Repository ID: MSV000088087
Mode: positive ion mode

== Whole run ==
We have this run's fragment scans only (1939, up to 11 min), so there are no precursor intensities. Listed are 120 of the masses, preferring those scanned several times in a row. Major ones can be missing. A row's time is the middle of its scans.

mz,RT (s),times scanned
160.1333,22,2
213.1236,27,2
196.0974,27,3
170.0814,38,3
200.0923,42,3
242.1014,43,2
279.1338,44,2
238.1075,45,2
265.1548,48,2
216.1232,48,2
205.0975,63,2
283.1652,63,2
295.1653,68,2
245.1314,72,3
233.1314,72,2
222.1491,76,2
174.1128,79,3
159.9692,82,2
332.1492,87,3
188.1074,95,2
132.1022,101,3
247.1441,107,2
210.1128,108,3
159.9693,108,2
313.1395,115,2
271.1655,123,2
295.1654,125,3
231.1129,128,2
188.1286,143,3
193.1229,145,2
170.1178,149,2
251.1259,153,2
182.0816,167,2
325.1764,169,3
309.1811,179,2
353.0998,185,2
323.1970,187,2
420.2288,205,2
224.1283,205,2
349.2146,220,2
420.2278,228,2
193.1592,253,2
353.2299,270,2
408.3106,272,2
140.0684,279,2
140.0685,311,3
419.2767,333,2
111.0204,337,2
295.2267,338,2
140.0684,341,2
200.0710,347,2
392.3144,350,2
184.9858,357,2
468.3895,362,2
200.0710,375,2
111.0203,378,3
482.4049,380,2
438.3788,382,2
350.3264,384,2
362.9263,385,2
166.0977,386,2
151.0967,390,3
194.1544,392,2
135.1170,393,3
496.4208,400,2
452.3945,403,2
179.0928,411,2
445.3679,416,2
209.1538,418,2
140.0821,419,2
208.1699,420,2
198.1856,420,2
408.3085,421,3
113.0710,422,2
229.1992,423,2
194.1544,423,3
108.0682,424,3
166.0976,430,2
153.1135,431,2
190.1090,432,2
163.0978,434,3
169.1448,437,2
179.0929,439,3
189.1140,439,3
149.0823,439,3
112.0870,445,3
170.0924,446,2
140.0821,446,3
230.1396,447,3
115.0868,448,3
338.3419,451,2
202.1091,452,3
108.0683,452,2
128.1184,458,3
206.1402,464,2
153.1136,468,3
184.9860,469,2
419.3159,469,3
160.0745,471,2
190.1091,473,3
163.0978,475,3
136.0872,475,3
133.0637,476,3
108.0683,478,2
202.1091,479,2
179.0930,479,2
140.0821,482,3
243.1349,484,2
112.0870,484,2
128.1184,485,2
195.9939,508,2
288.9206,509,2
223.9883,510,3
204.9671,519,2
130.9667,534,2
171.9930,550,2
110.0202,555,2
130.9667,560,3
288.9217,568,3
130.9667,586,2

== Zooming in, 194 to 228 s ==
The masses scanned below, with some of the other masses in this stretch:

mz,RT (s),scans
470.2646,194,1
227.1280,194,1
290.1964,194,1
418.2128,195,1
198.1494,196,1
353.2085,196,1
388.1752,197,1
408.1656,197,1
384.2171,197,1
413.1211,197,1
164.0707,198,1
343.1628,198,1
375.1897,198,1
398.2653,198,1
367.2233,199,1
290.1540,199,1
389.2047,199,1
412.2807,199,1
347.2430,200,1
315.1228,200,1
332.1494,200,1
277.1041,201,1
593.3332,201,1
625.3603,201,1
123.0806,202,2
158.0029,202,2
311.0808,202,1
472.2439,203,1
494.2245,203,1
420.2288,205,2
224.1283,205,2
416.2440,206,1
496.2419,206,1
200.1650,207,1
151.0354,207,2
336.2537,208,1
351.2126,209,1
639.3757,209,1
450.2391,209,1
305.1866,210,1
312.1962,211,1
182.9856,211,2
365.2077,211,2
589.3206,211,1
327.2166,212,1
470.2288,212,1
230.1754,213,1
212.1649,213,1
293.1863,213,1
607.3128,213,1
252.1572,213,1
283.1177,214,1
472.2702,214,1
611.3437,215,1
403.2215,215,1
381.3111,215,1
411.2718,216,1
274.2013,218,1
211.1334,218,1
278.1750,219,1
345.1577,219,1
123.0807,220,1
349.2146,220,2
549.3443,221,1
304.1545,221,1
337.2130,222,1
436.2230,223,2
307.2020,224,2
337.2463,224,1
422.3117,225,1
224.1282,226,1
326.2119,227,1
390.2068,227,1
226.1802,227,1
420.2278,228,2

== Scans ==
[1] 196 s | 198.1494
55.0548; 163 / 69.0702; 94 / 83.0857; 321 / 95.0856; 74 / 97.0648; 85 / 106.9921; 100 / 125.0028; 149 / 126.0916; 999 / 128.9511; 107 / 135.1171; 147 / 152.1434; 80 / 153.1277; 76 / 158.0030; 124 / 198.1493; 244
Ion formula probably C11H20NO2+. Estimated probability 0.66.
Fragment ions: 55.0548 C4H7+; 69.0702 C5H9+; 83.0857 C6H11+; 95.0856 C7H11+; 97.0648 C6H9O+; 126.0916 C7H12NO+; 135.1171 C10H15+; 152.1434 C10H18N+; 153.1277 C10H17O+; 198.1493 C11H20NO2+ precursor

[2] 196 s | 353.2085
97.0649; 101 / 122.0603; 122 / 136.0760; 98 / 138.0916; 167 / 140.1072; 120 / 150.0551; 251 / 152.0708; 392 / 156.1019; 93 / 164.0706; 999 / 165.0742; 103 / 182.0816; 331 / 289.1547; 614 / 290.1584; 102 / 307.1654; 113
Fragments with one fitting formula: 156.1019 C8H14NO2+, 152.0708 C8H10NO2+, 140.1072 C8H14NO+, 138.0916 C8H12NO+, 136.0760 C8H10NO+, 122.0603 C7H8NO+, 97.0649 C6H9O+.

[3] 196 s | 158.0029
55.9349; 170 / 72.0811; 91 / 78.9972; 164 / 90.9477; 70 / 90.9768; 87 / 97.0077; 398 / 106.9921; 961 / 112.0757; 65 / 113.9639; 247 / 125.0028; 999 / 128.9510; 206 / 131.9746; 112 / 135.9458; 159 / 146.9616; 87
No confident match or formula.

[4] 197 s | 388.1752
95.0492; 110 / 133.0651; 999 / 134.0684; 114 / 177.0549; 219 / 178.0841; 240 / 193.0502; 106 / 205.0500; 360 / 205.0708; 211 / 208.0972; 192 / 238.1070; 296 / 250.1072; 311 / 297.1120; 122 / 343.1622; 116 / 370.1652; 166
Ion formula probably C21H26NO6+. Estimated probability 0.78.
Fragment ions: 95.0492 C6H7O+; 133.0651 C9H9O+; 177.0549 C10H9O3+; 193.0502 C10H9O4+; 205.0500 C11H9O4+; 205.0708 C8H13O6+; 208.0972 C11H14NO3+; 238.1070 C12H16NO4+; 250.1072 C13H16NO4+; 297.1120 C18H17O4+; 370.1652 C21H24NO5+

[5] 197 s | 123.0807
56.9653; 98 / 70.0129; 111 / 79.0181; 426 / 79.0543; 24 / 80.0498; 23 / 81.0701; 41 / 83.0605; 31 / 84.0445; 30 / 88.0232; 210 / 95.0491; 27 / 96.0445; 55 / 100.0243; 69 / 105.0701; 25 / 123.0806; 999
Ion C8H11O+, likely [M+H]+ of C8H10O; structure open.

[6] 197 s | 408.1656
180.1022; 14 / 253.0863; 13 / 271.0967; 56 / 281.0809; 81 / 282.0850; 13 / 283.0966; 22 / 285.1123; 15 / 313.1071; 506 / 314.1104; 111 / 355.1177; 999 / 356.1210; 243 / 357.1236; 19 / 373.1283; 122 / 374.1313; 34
Tentatively COc1cc(CCC(=O)O)cc(-c2cc(CCC(=O)O)cc(OC)c2O)c1O (C20H22O8, [M+NH4]+). Estimated probability 0.64. Class: Phenylpropanoic acids.
Chance of each structure for C20H22O8 [M+NH4]+: COc1cc(CCC(=O)O)cc(-c2cc(CCC(=O)O)cc(OC)c2O)c1O, p=0.64; something else, p=0.36
Fragment ions: 271.0967 C16H15O4+; 281.0809 C17H13O4+; 313.1071 C18H17O5+; 355.1177 C20H19O6+; 373.1283 C20H21O7+

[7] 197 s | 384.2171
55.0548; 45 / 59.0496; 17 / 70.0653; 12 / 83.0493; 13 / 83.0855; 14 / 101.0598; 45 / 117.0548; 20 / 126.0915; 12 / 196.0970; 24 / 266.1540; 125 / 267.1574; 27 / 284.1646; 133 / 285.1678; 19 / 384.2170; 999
Formula candidates: C23H30NO4+, score 0.79. The first would be C23H29NO4 as [M+H]+. Assuming C23H30NO4+: assigned ions: 284.1646 C18H22NO2+, 266.1540 C18H20NO+, 196.0970 C10H14NO3+, 126.0915 C7H12NO+, 117.0548 C5H9O3+, 101.0598 C5H9O2+, 83.0855 C6H11+, 83.0493 C5H7O+, 70.0653 C4H8N+, 59.0496 C3H7O+, 55.0548 C4H7+.

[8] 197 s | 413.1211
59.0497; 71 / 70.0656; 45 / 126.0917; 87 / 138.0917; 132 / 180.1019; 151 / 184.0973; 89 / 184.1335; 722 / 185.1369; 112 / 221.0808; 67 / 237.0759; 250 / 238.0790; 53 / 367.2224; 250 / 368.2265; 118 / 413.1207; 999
Comes out with scan 6, and together they fit one molecule, C20H22O8, as [M+NH4]+ there and [M+Na]+ here. The ion is then C20H22NaO8+.

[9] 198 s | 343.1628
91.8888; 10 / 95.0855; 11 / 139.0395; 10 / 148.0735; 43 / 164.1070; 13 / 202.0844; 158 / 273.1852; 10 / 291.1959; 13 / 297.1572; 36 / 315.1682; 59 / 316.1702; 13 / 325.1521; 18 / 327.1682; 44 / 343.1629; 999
Ion C17H24N2NaO4+, likely [M+Na]+ of C17H24N2O4; structure open. Estimated probability 0.85.
Chance of each structure for C17H24N2O4 [M+Na]+: COC(=O)C(Cc1ccccc1)NC(=O)C(CC(C)C)NC=O, p=0.25; 5-formamido-6-oxo-6-(4-phenylbutylamino)hexanoic acid, O=CNC(CCCC(=O)O)C(=O)NCCCCc1ccccc1, p=0.03; something else, p=0.72
Fragment ions: 95.0855 C7H11+; 139.0395 C7H7O3+; 148.0735 C7H11NNaO+; 164.1070 C10H14NO+; 202.0844 C10H13NNaO2+; 297.1572 C16H22N2NaO2+; 315.1682 C16H24N2NaO3+; 325.1521 C17H22N2NaO3+; 343.1629 C17H24N2NaO4+ precursor

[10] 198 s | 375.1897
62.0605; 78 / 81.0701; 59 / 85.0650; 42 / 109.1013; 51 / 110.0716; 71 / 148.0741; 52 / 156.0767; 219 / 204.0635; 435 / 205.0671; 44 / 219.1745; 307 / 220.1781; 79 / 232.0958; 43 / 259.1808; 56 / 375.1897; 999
Ion formula probably C18H28N2NaO5+. Another ion of the same compound would help confirm this. Estimated probability 0.61.
Fragment ions: 62.0605 C2H8NO+; 81.0701 C6H9+; 85.0650 C5H9O+; 109.1013 C8H13+; 148.0741 C7H11NNaO+; 204.0635 C9H11NNaO3+; 219.1745 C15H23O+; 259.1808 C16H23N2O+; 375.1897 C18H28N2NaO5+ precursor

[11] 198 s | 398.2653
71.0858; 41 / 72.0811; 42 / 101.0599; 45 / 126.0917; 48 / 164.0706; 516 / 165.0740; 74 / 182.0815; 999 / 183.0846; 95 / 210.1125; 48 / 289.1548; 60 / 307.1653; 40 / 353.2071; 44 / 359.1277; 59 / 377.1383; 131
Formula candidates: C20H36N3O5+, score 0.46.

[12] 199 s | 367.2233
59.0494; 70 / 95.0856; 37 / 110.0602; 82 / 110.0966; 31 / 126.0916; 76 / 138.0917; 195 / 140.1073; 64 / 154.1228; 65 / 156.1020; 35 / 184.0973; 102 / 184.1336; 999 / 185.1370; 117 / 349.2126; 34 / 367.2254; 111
Composition C19H31N2O5+; not identified further. A better scan would help confirm this. Estimated probability 0.92.
Fragment ions: 59.0494 C3H7O+; 110.0602 C6H8NO+; 126.0916 C7H12NO+; 138.0917 C8H12NO+; 140.1073 C8H14NO+; 154.1228 C9H16NO+; 184.0973 C9H14NO3+; 184.1336 C10H18NO2+; 367.2254 C19H31N2O5+ precursor

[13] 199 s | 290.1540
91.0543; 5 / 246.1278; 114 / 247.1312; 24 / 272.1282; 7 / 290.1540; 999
Ion formula probably C20H20NO+. Estimated probability 0.88.
Fragment ions: 91.0543 C7H7+; 246.1278 C18H16N+; 290.1540 C20H20NO+ precursor

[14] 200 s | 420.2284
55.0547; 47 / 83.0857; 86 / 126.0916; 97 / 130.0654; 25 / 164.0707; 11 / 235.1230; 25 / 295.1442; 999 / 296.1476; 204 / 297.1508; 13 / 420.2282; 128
Ion C25H30N3O3+, likely [M+H]+ of C25H29N3O3; structure open. Estimated probability 0.70.
Fragment ions: 55.0547 C4H7+; 83.0857 C6H11+; 126.0916 C7H12NO+; 295.1442 C18H19N2O2+; 420.2282 C25H30N3O3+ precursor

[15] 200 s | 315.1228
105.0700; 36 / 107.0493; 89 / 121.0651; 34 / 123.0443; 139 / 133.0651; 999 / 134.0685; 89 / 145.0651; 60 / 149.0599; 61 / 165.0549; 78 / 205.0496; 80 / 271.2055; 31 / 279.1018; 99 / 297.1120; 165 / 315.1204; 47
Composition C18H19O5+; not identified further. Estimated probability 1.00. Class: Furanoid lignans.
Fragment ions: 107.0493 C7H7O+; 123.0443 C7H7O2+; 133.0651 C9H9O+; 145.0651 C10H9O+; 149.0599 C9H9O2+; 165.0549 C9H9O3+; 205.0496 C11H9O4+; 279.1018 C18H15O3+; 297.1120 C18H17O4+; 315.1204 C18H19O5+ precursor

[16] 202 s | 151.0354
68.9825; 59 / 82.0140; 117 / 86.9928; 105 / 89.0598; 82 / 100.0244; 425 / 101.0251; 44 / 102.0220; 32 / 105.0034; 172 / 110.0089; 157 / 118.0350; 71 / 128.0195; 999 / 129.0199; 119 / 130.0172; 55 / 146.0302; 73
Likely magnesium adduct ion: MgC5H7N2O2+. Estimated probability 0.79.

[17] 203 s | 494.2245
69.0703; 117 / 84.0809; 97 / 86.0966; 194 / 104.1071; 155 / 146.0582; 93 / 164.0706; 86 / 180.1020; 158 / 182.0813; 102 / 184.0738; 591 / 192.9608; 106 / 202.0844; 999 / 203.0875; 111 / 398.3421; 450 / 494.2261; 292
Fragments with one fitting formula: 104.1071 C5H14NO+, 86.0966 C5H12N+, 84.0809 C5H10N+, 69.0703 C5H9+. Commonly read as 104.1071 (choline), though other structures fit.

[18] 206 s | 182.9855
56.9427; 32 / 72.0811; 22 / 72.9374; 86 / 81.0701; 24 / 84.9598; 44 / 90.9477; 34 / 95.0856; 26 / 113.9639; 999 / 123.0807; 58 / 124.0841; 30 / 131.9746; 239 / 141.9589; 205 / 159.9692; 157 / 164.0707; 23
Likely inorganic or metal-containing ion. Estimated probability 0.80.

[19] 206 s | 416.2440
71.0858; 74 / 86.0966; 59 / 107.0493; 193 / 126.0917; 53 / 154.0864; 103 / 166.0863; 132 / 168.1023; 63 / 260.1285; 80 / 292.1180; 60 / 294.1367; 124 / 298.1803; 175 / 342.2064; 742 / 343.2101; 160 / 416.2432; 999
Fragments with one fitting formula: 168.1023 C9H14NO2+, 154.0864 C8H12NO2+, 126.0917 C7H12NO+, 107.0493 C7H7O+, 86.0966 C5H12N+, 71.0858 C5H11+. Formula candidates: C24H34NO5+, score 0.33.

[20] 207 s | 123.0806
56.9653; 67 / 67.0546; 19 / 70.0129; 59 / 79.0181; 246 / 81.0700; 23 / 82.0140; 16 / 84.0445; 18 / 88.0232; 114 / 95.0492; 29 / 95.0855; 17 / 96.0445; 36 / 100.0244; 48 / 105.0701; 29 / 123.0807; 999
Composition C8H11O+; not identified further. Possibly formed in the source.

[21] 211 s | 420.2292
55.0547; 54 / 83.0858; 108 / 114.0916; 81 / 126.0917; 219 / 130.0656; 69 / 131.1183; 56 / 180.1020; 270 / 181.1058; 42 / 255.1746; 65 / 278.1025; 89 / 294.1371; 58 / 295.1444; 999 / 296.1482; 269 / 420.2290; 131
Ion formula probably C25H30N3O3+. Estimated probability 0.71.
Fragment ions: 55.0547 C4H7+; 83.0858 C6H11+; 114.0916 C6H12NO+; 126.0917 C7H12NO+; 130.0656 C9H8N+; 131.1183 C6H15N2O+; 180.1020 C10H14NO2+; 255.1746 C18H23O+; 295.1444 C18H19N2O2+; 420.2290 C25H30N3O3+ precursor

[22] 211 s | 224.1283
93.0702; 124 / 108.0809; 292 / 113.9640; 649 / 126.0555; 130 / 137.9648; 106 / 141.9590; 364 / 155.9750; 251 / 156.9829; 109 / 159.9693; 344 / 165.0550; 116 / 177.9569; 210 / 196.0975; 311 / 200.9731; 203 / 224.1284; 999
Ion formula probably C12H18NO3+. Much of the strong signal is not assigned to this ion.

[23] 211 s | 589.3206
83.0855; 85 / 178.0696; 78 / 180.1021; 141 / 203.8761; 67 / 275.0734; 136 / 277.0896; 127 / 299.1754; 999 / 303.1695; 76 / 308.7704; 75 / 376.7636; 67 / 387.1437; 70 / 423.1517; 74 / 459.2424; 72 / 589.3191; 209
Ion formula probably C27H50NaO12+. Another ion of the same compound would help confirm this.

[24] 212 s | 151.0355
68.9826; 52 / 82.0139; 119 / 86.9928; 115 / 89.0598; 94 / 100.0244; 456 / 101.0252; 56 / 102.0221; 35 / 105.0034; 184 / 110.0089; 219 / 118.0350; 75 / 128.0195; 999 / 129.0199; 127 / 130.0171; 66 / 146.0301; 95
Likely magnesium adduct ion: MgC5H7N2O2+. Estimated probability 0.79.

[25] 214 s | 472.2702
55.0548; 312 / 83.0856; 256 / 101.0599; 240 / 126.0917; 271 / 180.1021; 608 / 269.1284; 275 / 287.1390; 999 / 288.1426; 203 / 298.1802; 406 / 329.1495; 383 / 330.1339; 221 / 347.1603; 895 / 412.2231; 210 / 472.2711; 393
Fragments with one fitting formula: 126.0917 C7H12NO+, 101.0599 C5H9O2+, 83.0856 C6H11+, 55.0548 C4H7+.

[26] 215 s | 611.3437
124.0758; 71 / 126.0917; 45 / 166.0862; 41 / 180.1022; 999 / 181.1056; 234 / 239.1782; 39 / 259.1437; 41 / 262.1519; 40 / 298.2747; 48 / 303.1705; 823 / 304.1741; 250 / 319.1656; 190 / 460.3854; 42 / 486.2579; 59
Ion C33H47N4O7+, likely [M+H]+ of C33H46N4O7; structure open. Estimated probability 0.82. Class: Tetrapyrroles and derivatives.
Fragment ions: 124.0758 C7H10NO+; 126.0917 C7H12NO+; 166.0862 C9H12NO2+; 180.1022 C10H14NO2+; 259.1437 C15H19N2O2+; 298.2747 C18H36NO2+; 303.1705 C17H23N2O3+; 319.1656 C17H23N2O4+

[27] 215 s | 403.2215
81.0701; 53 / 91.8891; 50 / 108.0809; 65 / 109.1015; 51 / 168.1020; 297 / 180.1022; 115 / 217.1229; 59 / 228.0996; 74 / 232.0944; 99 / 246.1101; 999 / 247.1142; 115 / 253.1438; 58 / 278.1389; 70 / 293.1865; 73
Fragments with one fitting formula: 109.1015 C8H13+, 108.0809 C7H10N+, 81.0701 C6H9+.

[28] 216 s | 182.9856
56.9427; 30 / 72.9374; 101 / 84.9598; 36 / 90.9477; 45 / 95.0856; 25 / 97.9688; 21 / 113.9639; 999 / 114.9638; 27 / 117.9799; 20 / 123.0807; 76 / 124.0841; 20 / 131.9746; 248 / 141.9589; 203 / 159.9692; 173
Likely inorganic or metal-containing ion. Estimated probability 0.80.

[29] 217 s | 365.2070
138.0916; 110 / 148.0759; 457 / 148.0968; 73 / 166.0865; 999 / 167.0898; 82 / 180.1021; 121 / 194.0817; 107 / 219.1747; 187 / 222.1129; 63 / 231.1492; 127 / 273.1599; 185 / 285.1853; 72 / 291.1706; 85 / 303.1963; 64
Ion formula probably C19H29N2O5+. Estimated probability 0.75.
Fragment ions: 138.0916 C8H12NO+; 148.0759 C9H10NO+; 148.0968 C6H14NO3+; 166.0865 C9H12NO2+; 180.1021 C10H14NO2+; 194.0817 C10H12NO3+; 219.1747 C15H23O+; 222.1129 C12H16NO3+; 231.1492 C14H19N2O+; 273.1599 C16H21N2O2+; 291.1706 C16H23N2O3+

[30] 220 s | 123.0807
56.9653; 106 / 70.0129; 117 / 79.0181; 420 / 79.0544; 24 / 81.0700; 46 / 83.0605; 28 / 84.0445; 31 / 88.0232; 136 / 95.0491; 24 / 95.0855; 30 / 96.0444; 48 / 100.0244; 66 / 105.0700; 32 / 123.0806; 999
Ion C8H11O+, likely [M+H]+ of C8H10O; structure open.

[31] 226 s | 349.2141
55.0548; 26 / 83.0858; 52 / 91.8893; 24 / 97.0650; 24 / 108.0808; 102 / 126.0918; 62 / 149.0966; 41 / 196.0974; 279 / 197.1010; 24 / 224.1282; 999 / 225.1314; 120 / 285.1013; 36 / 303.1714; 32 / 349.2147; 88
Fragments with one fitting formula: 126.0918 C7H12NO+, 108.0808 C7H10N+, 83.0858 C6H11+.

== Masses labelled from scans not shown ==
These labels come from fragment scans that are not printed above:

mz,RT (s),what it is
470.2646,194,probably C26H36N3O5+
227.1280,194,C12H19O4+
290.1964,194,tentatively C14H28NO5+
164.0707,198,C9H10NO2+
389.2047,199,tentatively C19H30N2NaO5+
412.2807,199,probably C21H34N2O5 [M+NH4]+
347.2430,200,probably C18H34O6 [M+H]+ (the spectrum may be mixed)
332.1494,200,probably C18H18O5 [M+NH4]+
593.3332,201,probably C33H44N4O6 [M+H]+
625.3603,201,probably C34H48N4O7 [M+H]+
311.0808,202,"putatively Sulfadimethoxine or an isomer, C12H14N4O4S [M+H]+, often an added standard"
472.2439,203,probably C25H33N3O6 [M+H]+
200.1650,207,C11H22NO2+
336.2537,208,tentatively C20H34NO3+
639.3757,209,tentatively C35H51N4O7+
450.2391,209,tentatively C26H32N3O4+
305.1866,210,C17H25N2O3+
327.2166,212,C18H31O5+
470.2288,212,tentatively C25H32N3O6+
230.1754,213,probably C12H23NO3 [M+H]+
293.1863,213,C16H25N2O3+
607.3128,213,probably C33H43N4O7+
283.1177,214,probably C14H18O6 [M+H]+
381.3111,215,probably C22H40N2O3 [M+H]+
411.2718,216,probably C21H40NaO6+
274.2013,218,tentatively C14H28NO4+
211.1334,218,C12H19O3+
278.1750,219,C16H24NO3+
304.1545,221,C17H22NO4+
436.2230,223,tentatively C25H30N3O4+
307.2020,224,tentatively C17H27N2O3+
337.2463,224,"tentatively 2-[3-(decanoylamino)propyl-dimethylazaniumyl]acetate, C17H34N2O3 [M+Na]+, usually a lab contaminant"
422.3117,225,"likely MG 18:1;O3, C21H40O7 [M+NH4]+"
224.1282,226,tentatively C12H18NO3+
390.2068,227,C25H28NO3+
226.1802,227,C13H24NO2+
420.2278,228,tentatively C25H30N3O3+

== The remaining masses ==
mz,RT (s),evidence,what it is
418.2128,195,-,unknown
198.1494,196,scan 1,tentatively C11H20NO2+
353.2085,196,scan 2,unknown
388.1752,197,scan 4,tentatively C21H26NO6+
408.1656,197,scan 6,"tentatively COc1cc(CCC(=O)O)cc(-c2cc(CCC(=O)O)cc(OC)c2O)c1O, C20H22O8 [M+NH4]+"
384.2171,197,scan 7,unknown
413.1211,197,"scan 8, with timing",probably [M+Na]+ of the molecule that gives 408.1656 (C20H22O8)
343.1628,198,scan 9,probably C17H24N2O4 [M+Na]+
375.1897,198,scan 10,tentatively C18H28N2NaO5+
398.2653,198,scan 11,unknown
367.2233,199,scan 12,probably C19H31N2O5+
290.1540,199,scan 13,tentatively C20H20NO+
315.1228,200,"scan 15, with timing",probably [M+H]+ of the molecule that gives 332.1494 (C18H18O5)
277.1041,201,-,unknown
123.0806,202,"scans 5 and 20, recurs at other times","probably C8H10O [M+H]+ (perhaps background, or a peak's tail)"
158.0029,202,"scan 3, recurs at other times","unknown (perhaps background, or a peak's tail)"
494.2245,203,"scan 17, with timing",probably [M+Na]+ of the molecule that gives 472.2439 (C25H33N3O6)
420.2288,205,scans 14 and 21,probably C25H29N3O3 [M+H]+
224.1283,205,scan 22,tentatively C12H18NO3+ (the spectrum may be mixed)
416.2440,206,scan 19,unknown
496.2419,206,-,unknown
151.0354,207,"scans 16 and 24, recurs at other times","probably a magnesium adduct ion (perhaps background, or a peak's tail)"
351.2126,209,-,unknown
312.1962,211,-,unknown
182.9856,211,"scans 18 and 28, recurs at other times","probably an inorganic or metal-containing ion (perhaps background, or a peak's tail)"
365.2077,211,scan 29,tentatively C19H29N2O5+
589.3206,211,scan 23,tentatively C27H50NaO12+
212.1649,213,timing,probably [M+H-H2O]+ of the molecule that gives 230.1754 (C12H23NO3)
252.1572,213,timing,probably [M+Na]+ of the molecule that gives 230.1754 (C12H23NO3)
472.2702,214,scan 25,unknown
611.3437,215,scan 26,probably C33H46N4O7 [M+H]+
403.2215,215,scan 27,unknown
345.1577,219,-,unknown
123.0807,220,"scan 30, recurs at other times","probably C8H10O [M+H]+ (perhaps background, or a peak's tail)"
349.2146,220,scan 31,unknown
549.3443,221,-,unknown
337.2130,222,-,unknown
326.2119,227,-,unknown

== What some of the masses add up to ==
- At 197 s, 2 masses probably come from one molecule, tentatively COc1cc(CCC(=O)O)cc(-c2cc(CCC(=O)O)cc(OC)c2O)c1O (C20H22O8): 408.1656 [M+NH4]+ and 413.1211 [M+Na]+.
- At 200 s, 2 masses probably come from one molecule, C18H18O5: 332.1494 [M+NH4]+ and 315.1228 [M+H]+.
- At 203 s, 2 masses probably come from one molecule, C25H33N3O6: 472.2439 [M+H]+ and 494.2245 [M+Na]+.
- At 213 s, 3 masses probably come from one molecule, C12H23NO3: 230.1754 [M+H]+, 252.1572 [M+Na]+ and 212.1649 [M+H-H2O]+.